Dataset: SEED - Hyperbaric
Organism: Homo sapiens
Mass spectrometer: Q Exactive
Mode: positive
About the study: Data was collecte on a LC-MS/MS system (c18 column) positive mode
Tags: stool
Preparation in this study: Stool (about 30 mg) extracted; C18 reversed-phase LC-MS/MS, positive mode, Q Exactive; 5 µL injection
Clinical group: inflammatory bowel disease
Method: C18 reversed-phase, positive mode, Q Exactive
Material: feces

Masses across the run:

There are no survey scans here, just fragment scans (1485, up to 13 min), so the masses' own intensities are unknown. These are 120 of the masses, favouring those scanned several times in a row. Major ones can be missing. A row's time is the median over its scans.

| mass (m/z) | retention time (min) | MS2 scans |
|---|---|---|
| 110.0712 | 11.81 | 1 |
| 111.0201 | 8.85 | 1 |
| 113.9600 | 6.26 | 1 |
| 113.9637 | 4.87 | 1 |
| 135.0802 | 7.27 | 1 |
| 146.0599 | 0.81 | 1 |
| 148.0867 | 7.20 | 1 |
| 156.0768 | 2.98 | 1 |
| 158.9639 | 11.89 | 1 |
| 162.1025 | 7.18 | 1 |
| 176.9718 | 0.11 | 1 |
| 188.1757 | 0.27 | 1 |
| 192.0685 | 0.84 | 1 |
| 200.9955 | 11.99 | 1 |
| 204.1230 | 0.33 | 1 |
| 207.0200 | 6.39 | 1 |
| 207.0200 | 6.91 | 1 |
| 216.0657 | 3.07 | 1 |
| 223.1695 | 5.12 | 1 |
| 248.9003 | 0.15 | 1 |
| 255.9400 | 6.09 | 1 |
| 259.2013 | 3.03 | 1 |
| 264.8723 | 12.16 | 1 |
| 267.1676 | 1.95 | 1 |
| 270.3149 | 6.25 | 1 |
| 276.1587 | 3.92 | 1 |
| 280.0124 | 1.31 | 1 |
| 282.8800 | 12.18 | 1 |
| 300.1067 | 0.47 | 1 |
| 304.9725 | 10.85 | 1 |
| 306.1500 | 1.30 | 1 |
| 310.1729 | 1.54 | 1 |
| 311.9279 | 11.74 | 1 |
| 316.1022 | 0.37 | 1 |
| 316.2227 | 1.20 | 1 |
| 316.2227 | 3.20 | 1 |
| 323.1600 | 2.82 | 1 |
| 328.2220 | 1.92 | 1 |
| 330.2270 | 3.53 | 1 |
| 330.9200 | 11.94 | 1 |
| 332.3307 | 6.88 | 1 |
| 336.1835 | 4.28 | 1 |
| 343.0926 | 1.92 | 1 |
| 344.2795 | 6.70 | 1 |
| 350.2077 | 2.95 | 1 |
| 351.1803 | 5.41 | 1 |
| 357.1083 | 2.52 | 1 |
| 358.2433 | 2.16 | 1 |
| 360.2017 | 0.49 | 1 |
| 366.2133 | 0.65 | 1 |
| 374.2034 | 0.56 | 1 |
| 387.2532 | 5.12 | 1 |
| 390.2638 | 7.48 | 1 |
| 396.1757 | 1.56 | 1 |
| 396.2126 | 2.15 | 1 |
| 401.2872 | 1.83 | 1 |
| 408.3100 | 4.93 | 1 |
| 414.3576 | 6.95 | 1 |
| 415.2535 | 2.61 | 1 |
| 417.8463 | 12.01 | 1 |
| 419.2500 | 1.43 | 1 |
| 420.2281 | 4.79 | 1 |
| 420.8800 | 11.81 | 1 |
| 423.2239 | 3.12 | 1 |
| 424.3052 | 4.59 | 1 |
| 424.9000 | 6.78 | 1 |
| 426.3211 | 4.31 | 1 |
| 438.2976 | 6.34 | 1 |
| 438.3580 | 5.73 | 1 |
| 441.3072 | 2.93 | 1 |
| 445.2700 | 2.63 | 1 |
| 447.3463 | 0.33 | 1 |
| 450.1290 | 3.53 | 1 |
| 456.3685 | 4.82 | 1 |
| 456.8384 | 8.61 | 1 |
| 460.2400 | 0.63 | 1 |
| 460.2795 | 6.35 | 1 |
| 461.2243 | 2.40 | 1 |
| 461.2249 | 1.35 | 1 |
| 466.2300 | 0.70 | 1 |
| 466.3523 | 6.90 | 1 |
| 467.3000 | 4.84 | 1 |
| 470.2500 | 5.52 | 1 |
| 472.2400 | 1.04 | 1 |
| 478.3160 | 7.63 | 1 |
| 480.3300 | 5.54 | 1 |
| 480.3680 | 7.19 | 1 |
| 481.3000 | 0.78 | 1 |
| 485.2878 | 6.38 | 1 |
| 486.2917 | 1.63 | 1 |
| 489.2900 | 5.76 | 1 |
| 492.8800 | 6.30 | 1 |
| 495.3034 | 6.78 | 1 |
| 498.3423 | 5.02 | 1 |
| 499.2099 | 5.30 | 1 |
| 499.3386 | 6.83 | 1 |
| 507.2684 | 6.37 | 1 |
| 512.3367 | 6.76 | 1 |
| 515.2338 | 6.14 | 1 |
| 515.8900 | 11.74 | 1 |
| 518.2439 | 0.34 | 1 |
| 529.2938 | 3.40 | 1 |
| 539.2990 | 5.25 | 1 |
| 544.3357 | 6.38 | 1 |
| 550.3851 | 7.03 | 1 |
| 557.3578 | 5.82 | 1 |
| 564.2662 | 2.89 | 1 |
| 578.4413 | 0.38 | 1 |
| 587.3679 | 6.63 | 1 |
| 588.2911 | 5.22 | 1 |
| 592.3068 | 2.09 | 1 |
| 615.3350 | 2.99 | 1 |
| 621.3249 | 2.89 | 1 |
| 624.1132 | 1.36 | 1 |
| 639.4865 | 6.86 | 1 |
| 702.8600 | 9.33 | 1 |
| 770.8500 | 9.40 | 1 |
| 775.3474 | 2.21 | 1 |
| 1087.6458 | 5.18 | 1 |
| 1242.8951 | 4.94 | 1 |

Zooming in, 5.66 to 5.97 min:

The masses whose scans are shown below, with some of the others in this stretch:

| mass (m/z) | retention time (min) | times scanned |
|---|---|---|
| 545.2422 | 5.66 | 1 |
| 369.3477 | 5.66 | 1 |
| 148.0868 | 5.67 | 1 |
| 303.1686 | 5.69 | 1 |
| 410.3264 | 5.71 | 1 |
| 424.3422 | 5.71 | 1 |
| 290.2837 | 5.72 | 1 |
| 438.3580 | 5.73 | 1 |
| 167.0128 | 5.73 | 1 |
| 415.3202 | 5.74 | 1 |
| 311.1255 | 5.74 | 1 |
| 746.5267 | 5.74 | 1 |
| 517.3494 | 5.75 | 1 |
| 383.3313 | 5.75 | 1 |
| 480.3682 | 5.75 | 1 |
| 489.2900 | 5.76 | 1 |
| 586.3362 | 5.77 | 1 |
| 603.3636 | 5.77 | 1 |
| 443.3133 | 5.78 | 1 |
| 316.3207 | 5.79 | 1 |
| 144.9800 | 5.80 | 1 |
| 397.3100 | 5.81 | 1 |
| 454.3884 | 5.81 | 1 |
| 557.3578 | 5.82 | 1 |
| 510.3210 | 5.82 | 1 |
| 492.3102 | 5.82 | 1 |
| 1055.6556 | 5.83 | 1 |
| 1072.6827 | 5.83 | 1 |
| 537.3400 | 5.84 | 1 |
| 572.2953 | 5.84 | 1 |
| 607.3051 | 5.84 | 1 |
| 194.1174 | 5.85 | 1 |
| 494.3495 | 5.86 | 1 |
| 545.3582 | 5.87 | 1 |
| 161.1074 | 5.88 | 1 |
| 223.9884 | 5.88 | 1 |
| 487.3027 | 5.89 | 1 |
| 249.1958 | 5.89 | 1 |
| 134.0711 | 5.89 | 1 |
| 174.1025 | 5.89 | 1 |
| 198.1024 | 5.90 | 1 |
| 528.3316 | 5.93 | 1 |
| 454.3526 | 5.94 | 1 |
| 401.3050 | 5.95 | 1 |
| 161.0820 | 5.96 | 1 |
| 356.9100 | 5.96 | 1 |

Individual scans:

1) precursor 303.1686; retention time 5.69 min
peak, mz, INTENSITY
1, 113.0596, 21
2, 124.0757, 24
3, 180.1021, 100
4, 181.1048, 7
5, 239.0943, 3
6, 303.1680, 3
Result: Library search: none. Formula: undetermined. Small ions: 124.0757 C7H10NO+, 113.0596 C6H9O2+.

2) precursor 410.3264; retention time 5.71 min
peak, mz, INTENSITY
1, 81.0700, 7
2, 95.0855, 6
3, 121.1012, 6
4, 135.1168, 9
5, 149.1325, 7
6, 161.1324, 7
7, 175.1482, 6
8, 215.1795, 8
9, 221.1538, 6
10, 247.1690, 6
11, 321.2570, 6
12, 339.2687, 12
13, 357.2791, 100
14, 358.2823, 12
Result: Neutral formula C24H40O4 ([M+NH4]+); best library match Deoxycholic acid, SMILES CC(CCC(=O)O)C1CCC2C3CCC4CC(O)CCC4(C)C3CC(O)C12C. The isomer ChenoDeoxyCholic acid (CC(CCC(=O)O)C1CCC2C3C(O)CC4CC(O)CCC4(C)C3CCC12C) fits about as well.
Fragment ions:
- 357.2791: C24H37O2+ (2 H2O + NH3 lost)
- 339.2687: C24H35O+
- 321.2570: C24H33+
- 221.1538: C14H21O2+ (C10H23NO2 lost)
- 215.1795: C16H23+
- 175.1482: C13H19+
- 161.1324: C12H17+
- 149.1325: C11H17+
- 135.1168: C10H15+
- 121.1012: C9H13+
- 95.0855: C7H11+
- 81.0700: C6H9+

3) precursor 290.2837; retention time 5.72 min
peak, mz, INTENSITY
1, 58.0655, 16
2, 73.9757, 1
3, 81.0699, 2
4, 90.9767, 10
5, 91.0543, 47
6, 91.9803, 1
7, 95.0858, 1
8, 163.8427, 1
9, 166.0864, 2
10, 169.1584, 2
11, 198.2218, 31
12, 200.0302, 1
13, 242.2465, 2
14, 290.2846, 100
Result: Likely benzyl-dimethyl-undecylazanium, CCCCCCCCCCC[N+](C)(C)Cc1ccccc1 or a close isomer (C20H36N, [M]+). (p = 0.72). Class: Benzene and substituted derivatives.
Fragment ions:
- 290.2846: C20H36N+ (precursor)
- 198.2218: C13H28N+ (C7H8 lost)
- 91.0543: C7H7+ (C13H29N lost)
- 58.0655: C3H8N+

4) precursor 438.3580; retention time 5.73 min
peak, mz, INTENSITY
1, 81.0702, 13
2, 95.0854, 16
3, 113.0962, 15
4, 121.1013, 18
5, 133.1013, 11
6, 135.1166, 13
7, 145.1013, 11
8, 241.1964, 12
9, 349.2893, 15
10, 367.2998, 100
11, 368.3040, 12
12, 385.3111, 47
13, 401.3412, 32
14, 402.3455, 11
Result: Likely formula C26H44O4 ([M+NH4]+, ion C26H48NO4+). (p = 0.82). Class: Steroids and steroid derivatives.
Fragment ions:
- 385.3111: C26H41O2+ (2 H2O + NH3 lost)
- 367.2998: C26H39O+
- 349.2893: C26H37+
- 145.1013: C11H13+
- 135.1166: C10H15+
- 133.1013: C10H13+
- 121.1013: C9H13+
- 113.0962: C7H13O+
- 95.0854: C7H11+
- 81.0702: C6H9+
Possible structures for C26H44O4 [M+NH4]+ (probability):
- 0.05 CCC(=O)CCC(C)C1CCC2C3C(O)CC4CC(O)CCC4(C)C3CC(O)C12C
- 0.03 CC(=O)CCCC(C)C1CCC2C3C(O)CC4CC(O)CCC4(C)C3CC(O)C12C (in silico)
- 0.03 CC(C=O)CC(C)C1CCC2C3C(O)C(C)C4CC(O)CCC4(C)C3CC(O)C12C
- 0.89 not listed

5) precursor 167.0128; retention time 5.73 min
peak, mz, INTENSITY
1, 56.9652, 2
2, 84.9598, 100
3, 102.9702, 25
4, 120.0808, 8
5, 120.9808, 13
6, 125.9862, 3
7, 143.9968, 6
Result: Reads as inorganic or metal-containing ion. (p = 0.80)

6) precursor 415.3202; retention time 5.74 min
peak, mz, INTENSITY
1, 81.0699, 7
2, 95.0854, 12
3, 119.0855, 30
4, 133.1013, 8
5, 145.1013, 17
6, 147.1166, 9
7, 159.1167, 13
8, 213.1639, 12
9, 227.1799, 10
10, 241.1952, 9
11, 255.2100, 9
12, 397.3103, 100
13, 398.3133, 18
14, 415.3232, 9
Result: The ion is C27H43O3+. (p = 1.00). Class: Steroids and steroid derivatives.
Fragment ions:
- 415.3232: C27H43O3+ (precursor)
- 397.3103: C27H41O2+ (H2O lost)
- 255.2100: C19H27+ (C8H16O3 lost)
- 241.1952: C18H25+ (C9H18O3 lost)
- 227.1799: C17H23+ (C10H20O3 lost)
- 213.1639: C16H21+
- 159.1167: C12H15+
- 147.1166: C11H15+
- 145.1013: C11H13+
- 133.1013: C10H13+
- 119.0855: C9H11+
- 95.0854: C7H11+
- 81.0699: C6H9+

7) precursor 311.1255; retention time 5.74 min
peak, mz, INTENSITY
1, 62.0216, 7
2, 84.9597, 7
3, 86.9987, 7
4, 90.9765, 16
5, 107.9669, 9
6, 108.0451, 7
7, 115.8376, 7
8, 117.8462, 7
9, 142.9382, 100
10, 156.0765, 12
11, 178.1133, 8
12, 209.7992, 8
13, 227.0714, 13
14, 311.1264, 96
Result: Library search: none. Formula: undetermined. Small ions: 156.0765 C6H10N3O2+, 108.0451 C6H6NO+.

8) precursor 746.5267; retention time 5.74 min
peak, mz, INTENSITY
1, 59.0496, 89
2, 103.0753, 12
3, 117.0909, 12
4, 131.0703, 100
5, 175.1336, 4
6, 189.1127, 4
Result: Likely formula C36H72O14 ([M+NH4]+, ion C36H76NO14+). (p = 0.94). Class: Organooxygen compounds.
Fragment ions:
- 131.0703: C6H11O3+
- 117.0909: C6H13O2+
- 103.0753: C5H11O2+
- 59.0496: C3H7O+
Possible structures for C36H72O14 [M+NH4]+ (probability):
- 0.16 CC(O)COC(C)COC(C)COC(C)COC(C)COC(C)COC(C)COC(C)COC(C)COC(C)COC(C)COCCC(=O)O
- 0.84 not listed

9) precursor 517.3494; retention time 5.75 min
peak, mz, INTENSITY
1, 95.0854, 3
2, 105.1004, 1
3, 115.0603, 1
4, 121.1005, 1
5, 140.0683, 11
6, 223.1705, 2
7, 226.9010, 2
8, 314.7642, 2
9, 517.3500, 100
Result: The ion is C29H50NaO6+. Another ion of the same compound would help confirm this.

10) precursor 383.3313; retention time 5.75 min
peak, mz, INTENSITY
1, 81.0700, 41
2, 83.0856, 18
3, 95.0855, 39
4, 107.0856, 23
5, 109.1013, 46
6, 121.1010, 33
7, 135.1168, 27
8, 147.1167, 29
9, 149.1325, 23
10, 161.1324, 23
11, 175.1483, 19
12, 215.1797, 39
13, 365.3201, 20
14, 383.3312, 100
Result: The ion is C27H43O+. (p = 0.99). Class: Steroids and steroid derivatives.
Fragment ions:
- 383.3312: C27H43O+ (precursor)
- 365.3201: C27H41+ (H2O lost)
- 215.1797: C16H23+ (C11H20O lost)
- 175.1483: C13H19+
- 161.1324: C12H17+
- 149.1325: C11H17+
- 147.1167: C11H15+
- 135.1168: C10H15+
- 121.1010: C9H13+
- 109.1013: C8H13+
- 107.0856: C8H11+
- 95.0855: C7H11+
- 83.0856: C6H11+
- 81.0700: C6H9+

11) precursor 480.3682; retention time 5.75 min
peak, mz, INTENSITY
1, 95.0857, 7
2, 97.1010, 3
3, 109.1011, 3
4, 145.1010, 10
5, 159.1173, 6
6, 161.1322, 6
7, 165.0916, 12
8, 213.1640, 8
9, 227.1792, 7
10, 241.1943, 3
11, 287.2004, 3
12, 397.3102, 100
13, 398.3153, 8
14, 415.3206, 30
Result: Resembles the [M+NH4]+ spectrum of trihydroxycholestanoic acid (CC(CCCC(C)C1CCC2C3C(O)CC4CC(O)CCC4(C)C3CC(O)C12C)C(=O)O, m/z 468.3684); the precursor differs by +C. Likely C28H46O5, observed as [M+NH4]+. The scaffold is a hypothesis.
Fragment ions:
- 415.3206: C27H43O3+
- 397.3102: C27H41O2+
- 241.1943: C18H25+
- 227.1792: C17H23+
- 213.1640: C16H21+
- 161.1322: C12H17+
- 159.1173: C12H15+
- 145.1010: C11H13+
- 109.1011: C8H13+
- 97.1010: C7H13+
- 95.0857: C7H11+

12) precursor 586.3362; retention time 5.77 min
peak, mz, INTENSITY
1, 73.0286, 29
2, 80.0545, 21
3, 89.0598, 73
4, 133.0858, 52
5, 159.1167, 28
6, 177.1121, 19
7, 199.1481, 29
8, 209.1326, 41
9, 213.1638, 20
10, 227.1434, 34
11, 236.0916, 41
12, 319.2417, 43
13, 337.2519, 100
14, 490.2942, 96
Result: Best ion formula, uncertain: C33H48NO8+. Another ion of the same compound would help confirm this. (p = 0.79).
Fragment ions:
- 490.2942: C31H40NO4+
- 337.2519: C24H33O+
- 319.2417: C24H31+
- 236.0916: C12H14NO4+
- 227.1434: C16H19O+
- 213.1638: C16H21+
- 209.1326: C16H17+
- 199.1481: C15H19+
- 159.1167: C12H15+
- 73.0286: C3H5O2+

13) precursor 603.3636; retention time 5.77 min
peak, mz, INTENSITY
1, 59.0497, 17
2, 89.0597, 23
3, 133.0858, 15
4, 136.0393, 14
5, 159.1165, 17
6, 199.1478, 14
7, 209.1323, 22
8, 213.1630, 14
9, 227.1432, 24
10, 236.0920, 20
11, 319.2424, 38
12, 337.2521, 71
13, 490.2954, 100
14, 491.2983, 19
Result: Best ion formula, uncertain: C33H51N2O8+. (p = 0.80).
Fragment ions:
- 490.2954: C31H40NO4+
- 337.2521: C24H33O+
- 319.2424: C24H31+
- 236.0920: C12H14NO4+
- 227.1432: C16H19O+
- 213.1630: C16H21+
- 209.1323: C16H17+
- 199.1478: C15H19+
- 159.1165: C12H15+
- 136.0393: C7H6NO2+
- 59.0497: C3H7O+
Possible structures for C33H50N2O8 [M+H]+ (probability):
- 0.21 CC(CCC(=O)NC(CO)C(O)c1ccc([N+](=O)[O-])cc1)C1CCC2C3C(O)CC4CC(O)CCC4(C)C3CC(O)C12C
- 0.79 not listed

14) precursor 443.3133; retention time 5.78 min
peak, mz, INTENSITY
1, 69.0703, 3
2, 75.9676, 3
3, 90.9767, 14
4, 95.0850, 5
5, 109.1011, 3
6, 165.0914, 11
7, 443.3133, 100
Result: Elutes with scan 4, and together they fit one molecule, C26H44O4, as [M+NH4]+ there and [M+Na]+ here. The ion is then C26H44NaO4+.
Fragment ions:
- 443.3133: C26H44NaO4+ (precursor)
- 165.0914: C10H13O2+
- 109.1011: C8H13+
- 95.0850: C7H11+
- 69.0703: C5H9+

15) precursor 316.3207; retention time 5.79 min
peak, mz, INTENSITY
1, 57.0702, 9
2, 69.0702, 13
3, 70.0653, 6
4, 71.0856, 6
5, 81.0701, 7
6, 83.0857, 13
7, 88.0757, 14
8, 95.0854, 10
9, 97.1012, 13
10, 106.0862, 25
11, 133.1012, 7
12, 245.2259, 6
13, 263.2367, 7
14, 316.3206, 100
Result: The ion is C19H42NO2+. (p = 0.91).
Fragment ions:
- 316.3206: C19H42NO2+ (precursor)
- 97.1012: C7H13+
- 95.0854: C7H11+
- 83.0857: C6H11+
- 81.0701: C6H9+
- 71.0856: C5H11+
- 69.0702: C5H9+
- 57.0702: C4H9+

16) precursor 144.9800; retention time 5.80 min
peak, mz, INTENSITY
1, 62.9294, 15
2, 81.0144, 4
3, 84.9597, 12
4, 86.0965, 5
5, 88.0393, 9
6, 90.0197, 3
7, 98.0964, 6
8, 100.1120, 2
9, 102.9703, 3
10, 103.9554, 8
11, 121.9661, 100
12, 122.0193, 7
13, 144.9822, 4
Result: Reads as inorganic or metal-containing ion. (p = 0.80)

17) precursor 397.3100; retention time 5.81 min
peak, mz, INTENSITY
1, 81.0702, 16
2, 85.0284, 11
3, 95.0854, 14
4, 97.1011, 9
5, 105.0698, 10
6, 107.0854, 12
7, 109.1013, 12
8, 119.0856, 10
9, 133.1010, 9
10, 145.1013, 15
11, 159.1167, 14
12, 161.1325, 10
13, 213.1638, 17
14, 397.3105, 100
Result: The ion is C27H41O2+. (p = 1.00).
Fragment ions:
- 397.3105: C27H41O2+ (precursor)
- 213.1638: C16H21+ (C11H20O2 lost)
- 161.1325: C12H17+
- 159.1167: C12H15+
- 145.1013: C11H13+
- 133.1010: C10H13+
- 119.0856: C9H11+
- 109.1013: C8H13+
- 107.0854: C8H11+
- 105.0698: C8H9+
- 97.1011: C7H13+
- 95.0854: C7H11+
- 85.0284: C4H5O2+
- 81.0702: C6H9+

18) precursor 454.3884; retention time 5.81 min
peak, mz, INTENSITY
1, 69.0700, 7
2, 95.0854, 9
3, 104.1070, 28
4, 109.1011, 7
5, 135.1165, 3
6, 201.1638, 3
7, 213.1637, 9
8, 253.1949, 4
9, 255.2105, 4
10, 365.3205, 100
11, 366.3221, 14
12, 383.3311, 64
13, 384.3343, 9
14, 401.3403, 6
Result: The ion is C27H52NO4+. (p = 0.99). Class: Steroids and steroid derivatives.
Fragment ions:
- 401.3403: C27H45O2+ (2 H2O + NH3 lost)
- 383.3311: C27H43O+
- 365.3205: C27H41+
- 213.1637: C16H21+
- 109.1011: C8H13+
- 95.0854: C7H11+
- 69.0700: C5H9+

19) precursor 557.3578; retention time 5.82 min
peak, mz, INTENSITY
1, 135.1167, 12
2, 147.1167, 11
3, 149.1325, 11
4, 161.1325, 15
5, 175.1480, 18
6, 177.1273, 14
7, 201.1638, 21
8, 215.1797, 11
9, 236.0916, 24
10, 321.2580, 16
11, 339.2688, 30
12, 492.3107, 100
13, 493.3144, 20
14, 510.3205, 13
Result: Best ion formula, uncertain: C32H49N2O6+. (p = 0.51).
Fragment ions:
- 510.3205: C31H44NO5+ (CH5NO lost)
- 492.3107: C31H42NO4+
- 339.2688: C24H35O+
- 321.2580: C24H33+
- 236.0916: C12H14NO4+
- 215.1797: C16H23+
- 201.1638: C15H21+
- 177.1273: C12H17O+
- 175.1480: C13H19+
- 161.1325: C12H17+
- 149.1325: C11H17+
- 147.1167: C11H15+
- 135.1167: C10H15+
Possible structures for C32H45NO6 [M+NH4]+ (probability):
- 0.10 CC(CCC(=O)Nc1ccc(O)c(C(=O)O)c1)C1CCC2C3CCC4CC(OC=O)CCC4(C)C3CCC12C (in silico)
- 0.90 not listed

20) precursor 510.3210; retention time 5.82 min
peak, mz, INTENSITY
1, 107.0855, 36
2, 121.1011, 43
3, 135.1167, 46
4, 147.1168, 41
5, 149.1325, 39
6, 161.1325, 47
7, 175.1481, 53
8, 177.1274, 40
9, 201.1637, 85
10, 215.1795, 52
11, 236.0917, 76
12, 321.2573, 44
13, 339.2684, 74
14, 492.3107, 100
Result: Best ion formula, uncertain: C31H44NO5+. (p = 0.70).
Fragment ions:
- 492.3107: C31H42NO4+ (H2O lost)
- 339.2684: C24H35O+ (C7H9NO4 lost)
- 321.2573: C24H33+ (C7H11NO5 lost)
- 236.0917: C12H14NO4+
- 215.1795: C16H23+
- 201.1637: C15H21+
- 177.1274: C12H17O+
- 175.1481: C13H19+
- 161.1325: C12H17+
- 149.1325: C11H17+
- 147.1168: C11H15+
- 135.1167: C10H15+
- 121.1011: C9H13+
- 107.0855: C8H11+

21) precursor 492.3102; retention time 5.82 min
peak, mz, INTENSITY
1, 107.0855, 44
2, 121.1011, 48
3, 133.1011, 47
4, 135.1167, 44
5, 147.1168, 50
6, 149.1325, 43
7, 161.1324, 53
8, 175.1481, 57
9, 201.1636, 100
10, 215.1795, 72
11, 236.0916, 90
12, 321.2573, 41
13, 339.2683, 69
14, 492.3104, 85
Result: Likely formula C31H45NO6 ([M+H-2H2O]+, ion C31H42NO4+). (p = 0.86). Class: Steroids and steroid derivatives.
Fragment ions:
- 492.3104: C31H42NO4+ (precursor)
- 339.2683: C24H35O+ (C7H7NO3 lost)
- 321.2573: C24H33+ (C7H9NO4 lost)
- 236.0916: C12H14NO4+
- 215.1795: C16H23+
- 201.1636: C15H21+
- 175.1481: C13H19+
- 161.1324: C12H17+
- 149.1325: C11H17+
- 147.1168: C11H15+
- 135.1167: C10H15+
- 133.1011: C10H13+
- 121.1011: C9H13+
- 107.0855: C8H11+
Possible structures for C31H45NO6 [M+H-2H2O]+ (probability):
- 0.12 CC(CCC(=O)Nc1ccc(O)c(C(=O)O)c1)C1CCC2C3CCC4CC(O)CCC4(C)C3CC(O)C12C (in silico)
- 0.05 CC(CCC(=O)Nc1ccc(O)c(C(=O)O)c1)C1CCC2C3C(O)CC4CC(O)CCC4(C)C3CCC12C
- 0.83 not listed

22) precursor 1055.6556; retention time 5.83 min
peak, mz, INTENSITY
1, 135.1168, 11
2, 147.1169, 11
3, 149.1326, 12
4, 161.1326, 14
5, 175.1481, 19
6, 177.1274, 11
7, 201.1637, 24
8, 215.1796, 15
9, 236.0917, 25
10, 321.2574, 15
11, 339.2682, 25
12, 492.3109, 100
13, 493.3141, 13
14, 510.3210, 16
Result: Comes out with scan 21, and the two masses fit one molecule, C31H45NO6, as [M+H-2H2O]+ there and [2M+H]+ here. So this ion is probably C62H91N2O12+.
Fragment ions:
- 510.3210: C31H44NO5+
- 492.3109: C31H42NO4+
- 339.2682: C24H35O+
- 321.2574: C24H33+
- 236.0917: C12H14NO4+
- 215.1796: C16H23+
- 201.1637: C15H21+
- 177.1274: C12H17O+
- 175.1481: C13H19+
- 161.1326: C12H17+
- 149.1326: C11H17+
- 147.1169: C11H15+
- 135.1168: C10H15+
Possible structures for C31H45NO6 [2M+H]+ (probability):
- 0.12 CC(CCC(=O)Nc1ccc(O)c(C(=O)O)c1)C1CCC2C3CCC4CC(O)CCC4(C)C3CC(O)C12C (in silico)
- 0.06 CC(CCC(=O)Nc1ccc(O)c(C(=O)O)c1)C1CCC2C3C(O)CC4CC(O)CCC4(C)C3CCC12C
- 0.04 CC(CCC(=O)c1ccc(O)c(C(=O)O)c1N)C1CCC2C3C(O)CC4CC(O)CCC4(C)C3CCC12C
- 0.78 not listed

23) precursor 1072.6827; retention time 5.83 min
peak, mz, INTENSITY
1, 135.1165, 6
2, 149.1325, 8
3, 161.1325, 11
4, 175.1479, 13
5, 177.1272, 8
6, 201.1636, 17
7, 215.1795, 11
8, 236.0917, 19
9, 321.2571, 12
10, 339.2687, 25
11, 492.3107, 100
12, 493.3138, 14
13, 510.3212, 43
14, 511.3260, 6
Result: Appears at about the same time as scan 21, and together they fit one molecule, C31H45NO6, as [M+H-2H2O]+ there and [2M+NH4]+ here. So this ion is probably C62H94N3O12+.
Fragment ions:
- 510.3212: C31H44NO5+
- 492.3107: C31H42NO4+
- 339.2687: C24H35O+
- 321.2571: C24H33+
- 236.0917: C12H14NO4+
- 215.1795: C16H23+
- 201.1636: C15H21+
- 177.1272: C12H17O+
- 175.1479: C13H19+
- 161.1325: C12H17+
- 149.1325: C11H17+
- 135.1165: C10H15+

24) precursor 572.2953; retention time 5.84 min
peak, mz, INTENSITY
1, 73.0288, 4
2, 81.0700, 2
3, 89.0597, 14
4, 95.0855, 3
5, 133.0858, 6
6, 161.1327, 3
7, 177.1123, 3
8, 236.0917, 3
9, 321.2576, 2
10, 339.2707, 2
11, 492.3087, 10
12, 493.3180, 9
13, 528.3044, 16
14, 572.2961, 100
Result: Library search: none. Ranked ion formulas (unconfirmed): C26H48NNaO9P+ 0.11. Neutral losses: CO2 to 528.3044. Small ions: 161.1327 C12H17+, 133.0858 C6H13O3+, 95.0855 C7H11+, 89.0597 C4H9O2+, 81.0700 C6H9+, 73.0288 C3H5O2+. Possible markers: 133.0858 (polyethylene glycol unit), 89.0597 (polyethylene glycol unit).

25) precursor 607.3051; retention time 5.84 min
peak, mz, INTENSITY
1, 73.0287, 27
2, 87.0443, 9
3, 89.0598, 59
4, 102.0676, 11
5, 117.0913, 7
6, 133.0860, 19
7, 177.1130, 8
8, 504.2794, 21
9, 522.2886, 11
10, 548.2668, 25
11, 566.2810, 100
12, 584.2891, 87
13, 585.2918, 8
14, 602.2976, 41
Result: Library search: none. Formula: undetermined. Small ions: 133.0860 C6H13O3+, 117.0913 C6H13O2+, 89.0598 C4H9O2+, 87.0443 C4H7O2+, 73.0287 C3H5O2+. Possible markers: 133.0860 (polyethylene glycol unit), 89.0598 (polyethylene glycol unit).

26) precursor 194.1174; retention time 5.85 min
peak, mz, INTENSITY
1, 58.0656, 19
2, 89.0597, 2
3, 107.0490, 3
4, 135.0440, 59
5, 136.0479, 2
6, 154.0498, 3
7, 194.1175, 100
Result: Tentatively (4-carboxyphenyl)methyl-trimethylazanium, C[N+](C)(C)Cc1ccc(C(=O)O)cc1 (C11H16NO2, [M]+). (p = 0.58).
Fragment ions:
- 194.1175: C11H16NO2+ (precursor)
- 135.0440: C8H7O2+ (C3H9N lost)
- 107.0490: C7H7O+ (C4H9NO lost)
- 58.0656: C3H8N+ (C8H8O2 lost)
Possible structures for C11H16NO2 [M]+ (probability):
- 0.58 (4-carboxyphenyl)methyl-trimethylazanium, C[N+](C)(C)Cc1ccc(C(=O)O)cc1
- 0.06 (3-carboxyphenyl)methyl-trimethylazanium, C[N+](C)(C)Cc1cccc(C(=O)O)c1
- 0.36 not listed

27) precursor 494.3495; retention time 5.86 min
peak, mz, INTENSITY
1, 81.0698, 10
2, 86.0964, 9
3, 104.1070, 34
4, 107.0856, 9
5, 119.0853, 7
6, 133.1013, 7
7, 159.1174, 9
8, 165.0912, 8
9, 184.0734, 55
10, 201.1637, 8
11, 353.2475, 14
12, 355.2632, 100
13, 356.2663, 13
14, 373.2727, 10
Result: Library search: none. Formula: undetermined. Small ions: 159.1174 C12H15+, 133.1013 C10H13+, 119.0853 C9H11+, 107.0856 C8H11+, 104.1070 C5H14NO+, 86.0964 C5H12N+, 81.0698 C6H9+. Possible markers: 104.1070 (choline).

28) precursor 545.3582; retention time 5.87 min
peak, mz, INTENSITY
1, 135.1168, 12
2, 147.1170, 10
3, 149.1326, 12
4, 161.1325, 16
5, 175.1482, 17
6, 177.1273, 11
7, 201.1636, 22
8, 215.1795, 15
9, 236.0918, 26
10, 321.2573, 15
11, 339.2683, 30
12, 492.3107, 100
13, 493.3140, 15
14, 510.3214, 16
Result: Comes out with scan 21, and the two masses fit one molecule, C31H45NO6, as [M+H-2H2O]+ there and [M+NH4]+ here. Tentatively CC(CCC(=O)Nc1ccc(O)c(C(=O)O)c1)C1CCC2C3C(O)CC4CC(O)CCC4(C)C3CCC12C or a related isomer (C31H45NO6, [M+NH4]+). (p = 0.51). Class: Steroids and steroid derivatives.
Fragment ions:
- 510.3214: C31H44NO5+ (H2O + NH3 lost)
- 492.3107: C31H42NO4+ (2 H2O + NH3 lost)
- 339.2683: C24H35O+
- 321.2573: C24H33+
- 236.0918: C12H14NO4+
- 215.1795: C16H23+
- 201.1636: C15H21+
- 177.1273: C12H17O+
- 175.1482: C13H19+
- 161.1325: C12H17+
- 149.1326: C11H17+
- 147.1170: C11H15+
- 135.1168: C10H15+
Possible structures for C31H45NO6 [M+NH4]+ (probability):
- 0.27 CC(CCC(=O)Nc1ccc(O)c(C(=O)O)c1)C1CCC2C3C(O)CC4CC(O)CCC4(C)C3CCC12C
- 0.73 not listed

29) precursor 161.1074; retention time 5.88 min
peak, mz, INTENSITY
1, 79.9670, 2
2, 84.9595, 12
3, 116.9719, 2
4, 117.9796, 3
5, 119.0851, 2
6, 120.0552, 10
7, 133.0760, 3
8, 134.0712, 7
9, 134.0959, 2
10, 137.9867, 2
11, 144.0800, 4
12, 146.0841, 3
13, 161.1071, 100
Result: The ion is C10H13N2+. A better scan would help confirm this.

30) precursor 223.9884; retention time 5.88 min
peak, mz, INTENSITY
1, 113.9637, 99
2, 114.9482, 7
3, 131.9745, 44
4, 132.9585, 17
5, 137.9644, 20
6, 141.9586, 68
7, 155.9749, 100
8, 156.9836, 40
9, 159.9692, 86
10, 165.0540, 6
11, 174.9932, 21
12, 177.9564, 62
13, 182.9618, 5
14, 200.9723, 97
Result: Reads as inorganic or metal-containing ion. (p = 0.80)

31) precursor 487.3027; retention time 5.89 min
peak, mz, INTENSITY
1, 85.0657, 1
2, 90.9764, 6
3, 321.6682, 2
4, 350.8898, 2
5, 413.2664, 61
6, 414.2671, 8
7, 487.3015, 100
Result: Likely formula C27H44O6 ([M+Na]+, ion C27H44NaO6+). (p = 0.98). Class: Steroids and steroid derivatives.
Fragment ions:
- 487.3015: C27H44NaO6+ (precursor)
- 413.2664: C24H38NaO4+ (C3H6O2 lost)

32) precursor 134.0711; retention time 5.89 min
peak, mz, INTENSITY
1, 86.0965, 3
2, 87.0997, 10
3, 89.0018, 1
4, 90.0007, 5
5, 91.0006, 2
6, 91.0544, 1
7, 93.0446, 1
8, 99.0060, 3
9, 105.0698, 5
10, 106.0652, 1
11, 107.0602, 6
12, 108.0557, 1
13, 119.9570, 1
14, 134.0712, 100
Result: Likely formula C7H7N3 ([M+H]+, ion C7H8N3+).

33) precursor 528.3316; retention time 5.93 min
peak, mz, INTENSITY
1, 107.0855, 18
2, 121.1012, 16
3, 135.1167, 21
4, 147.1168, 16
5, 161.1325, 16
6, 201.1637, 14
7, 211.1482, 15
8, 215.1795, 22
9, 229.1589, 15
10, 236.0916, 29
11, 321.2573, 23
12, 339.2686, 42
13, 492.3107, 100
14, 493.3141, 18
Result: Comes out with scan 28, and the two masses fit one molecule, C31H45NO6, as [M+NH4]+ there and [M+H]+ here. So this ion is probably C31H46NO6+.
Fragment ions:
- 492.3107: C31H42NO4+ (2 H2O lost)
- 339.2686: C24H35O+ (C7H11NO5 lost)
- 321.2573: C24H33+
- 236.0916: C12H14NO4+
- 229.1589: C16H21O+
- 215.1795: C16H23+
- 211.1482: C16H19+
- 201.1637: C15H21+
- 161.1325: C12H17+
- 147.1168: C11H15+
- 135.1167: C10H15+
- 121.1012: C9H13+
- 107.0855: C8H11+

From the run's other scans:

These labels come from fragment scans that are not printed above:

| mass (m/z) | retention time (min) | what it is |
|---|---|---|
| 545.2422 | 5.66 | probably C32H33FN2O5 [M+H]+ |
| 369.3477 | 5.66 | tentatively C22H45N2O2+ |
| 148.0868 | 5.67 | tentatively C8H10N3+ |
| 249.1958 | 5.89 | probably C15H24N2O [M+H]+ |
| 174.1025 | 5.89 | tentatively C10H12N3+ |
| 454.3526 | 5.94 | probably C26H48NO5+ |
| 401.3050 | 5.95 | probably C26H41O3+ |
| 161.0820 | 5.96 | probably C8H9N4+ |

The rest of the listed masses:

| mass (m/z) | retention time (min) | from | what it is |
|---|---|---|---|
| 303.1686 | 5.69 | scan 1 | unassigned |
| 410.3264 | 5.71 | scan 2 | putatively Deoxycholic acid or an isomer, C24H40O4 [M+NH4]+ |
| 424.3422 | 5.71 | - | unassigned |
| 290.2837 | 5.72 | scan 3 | likely benzyl-dimethyl-undecylazanium or an isomer, C20H36N [M]+, usually a lab contaminant |
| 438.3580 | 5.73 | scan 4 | probably C26H44O4 [M+NH4]+ |
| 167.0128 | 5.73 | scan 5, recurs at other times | probably an inorganic or metal-containing ion (perhaps background, or a peak's tail) |
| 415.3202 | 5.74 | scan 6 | C27H43O3+ |
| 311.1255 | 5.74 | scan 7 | unassigned |
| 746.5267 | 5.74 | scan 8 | probably C36H72O14 [M+NH4]+ |
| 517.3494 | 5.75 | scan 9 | probably C29H50NaO6+ |
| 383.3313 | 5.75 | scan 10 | C27H43O+ |
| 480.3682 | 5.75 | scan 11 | probably C28H46O5 [M+NH4]+ |
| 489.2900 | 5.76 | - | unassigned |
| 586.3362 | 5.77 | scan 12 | tentatively C33H48NO8+ |
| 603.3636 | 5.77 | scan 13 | tentatively C33H51N2O8+ |
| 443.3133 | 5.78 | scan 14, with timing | probably [M+Na]+ of the molecule that gives 438.3580 (C26H44O4) |
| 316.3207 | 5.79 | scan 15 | C19H42NO2+ |
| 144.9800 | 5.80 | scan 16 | probably an inorganic or metal-containing ion |
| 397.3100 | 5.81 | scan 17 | C27H41O2+ |
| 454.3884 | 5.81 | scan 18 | C27H52NO4+ |
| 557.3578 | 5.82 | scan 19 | tentatively C32H49N2O6+ |
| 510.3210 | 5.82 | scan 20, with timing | probably [M+H-H2O]+ of the molecule that gives 545.3582 (C31H45NO6) |
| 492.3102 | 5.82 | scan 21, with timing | probably [M+H-2H2O]+ of the molecule that gives 545.3582 (C31H45NO6) |
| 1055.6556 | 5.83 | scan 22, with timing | probably [2M+H]+ of the molecule that gives 545.3582 (C31H45NO6) |
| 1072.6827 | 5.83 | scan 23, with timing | probably [2M+NH4]+ of the molecule that gives 545.3582 (C31H45NO6) |
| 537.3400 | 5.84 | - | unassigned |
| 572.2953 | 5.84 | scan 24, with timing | probably [M+2Na-H]+ of the molecule that gives 545.3582 (C31H45NO6) |
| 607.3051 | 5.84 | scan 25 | unassigned |
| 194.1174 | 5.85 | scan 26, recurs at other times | tentatively (4-carboxyphenyl)methyl-trimethylazanium, C11H16NO2 [M]+, usually a lab contaminant (perhaps background, or a peak's tail) |
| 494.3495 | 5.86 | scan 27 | unassigned |
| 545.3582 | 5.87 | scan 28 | tentatively CC(CCC(=O)Nc1ccc(O)c(C(=O)O)c1)C1CCC2C3C(O)CC4CC(O)CCC4(C)C3CCC12C or an isomer, C31H45NO6 [M+NH4]+ |
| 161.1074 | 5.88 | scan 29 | probably C10H13N2+ |
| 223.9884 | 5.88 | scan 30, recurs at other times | probably an inorganic or metal-containing ion (perhaps background, or a peak's tail) |
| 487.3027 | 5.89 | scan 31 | probably C27H44O6 [M+Na]+ |
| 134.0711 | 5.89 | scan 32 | probably C7H7N3 [M+H]+ |
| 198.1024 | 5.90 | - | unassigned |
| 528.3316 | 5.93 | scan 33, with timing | probably [M+H]+ of the molecule that gives 545.3582 (C31H45NO6) |
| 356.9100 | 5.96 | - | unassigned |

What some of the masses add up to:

- At 5.73 min, 2 masses probably come from one molecule, C26H44O4: 438.3580 [M+NH4]+ and 443.3133 [M+Na]+.
- At 5.87 min, 7 masses probably come from one molecule, tentatively CC(CCC(=O)Nc1ccc(O)c(C(=O)O)c1)C1CCC2C3C(O)CC4CC(O)CCC4(C)C3CCC12C or an isomer (C31H45NO6): 545.3582 [M+NH4]+, 528.3316 [M+H]+, 510.3210 [M+H-H2O]+, 492.3102 [M+H-2H2O]+, 572.2953 [M+2Na-H]+, 1055.6556 [2M+H]+ and 1072.6827 [2M+NH4]+.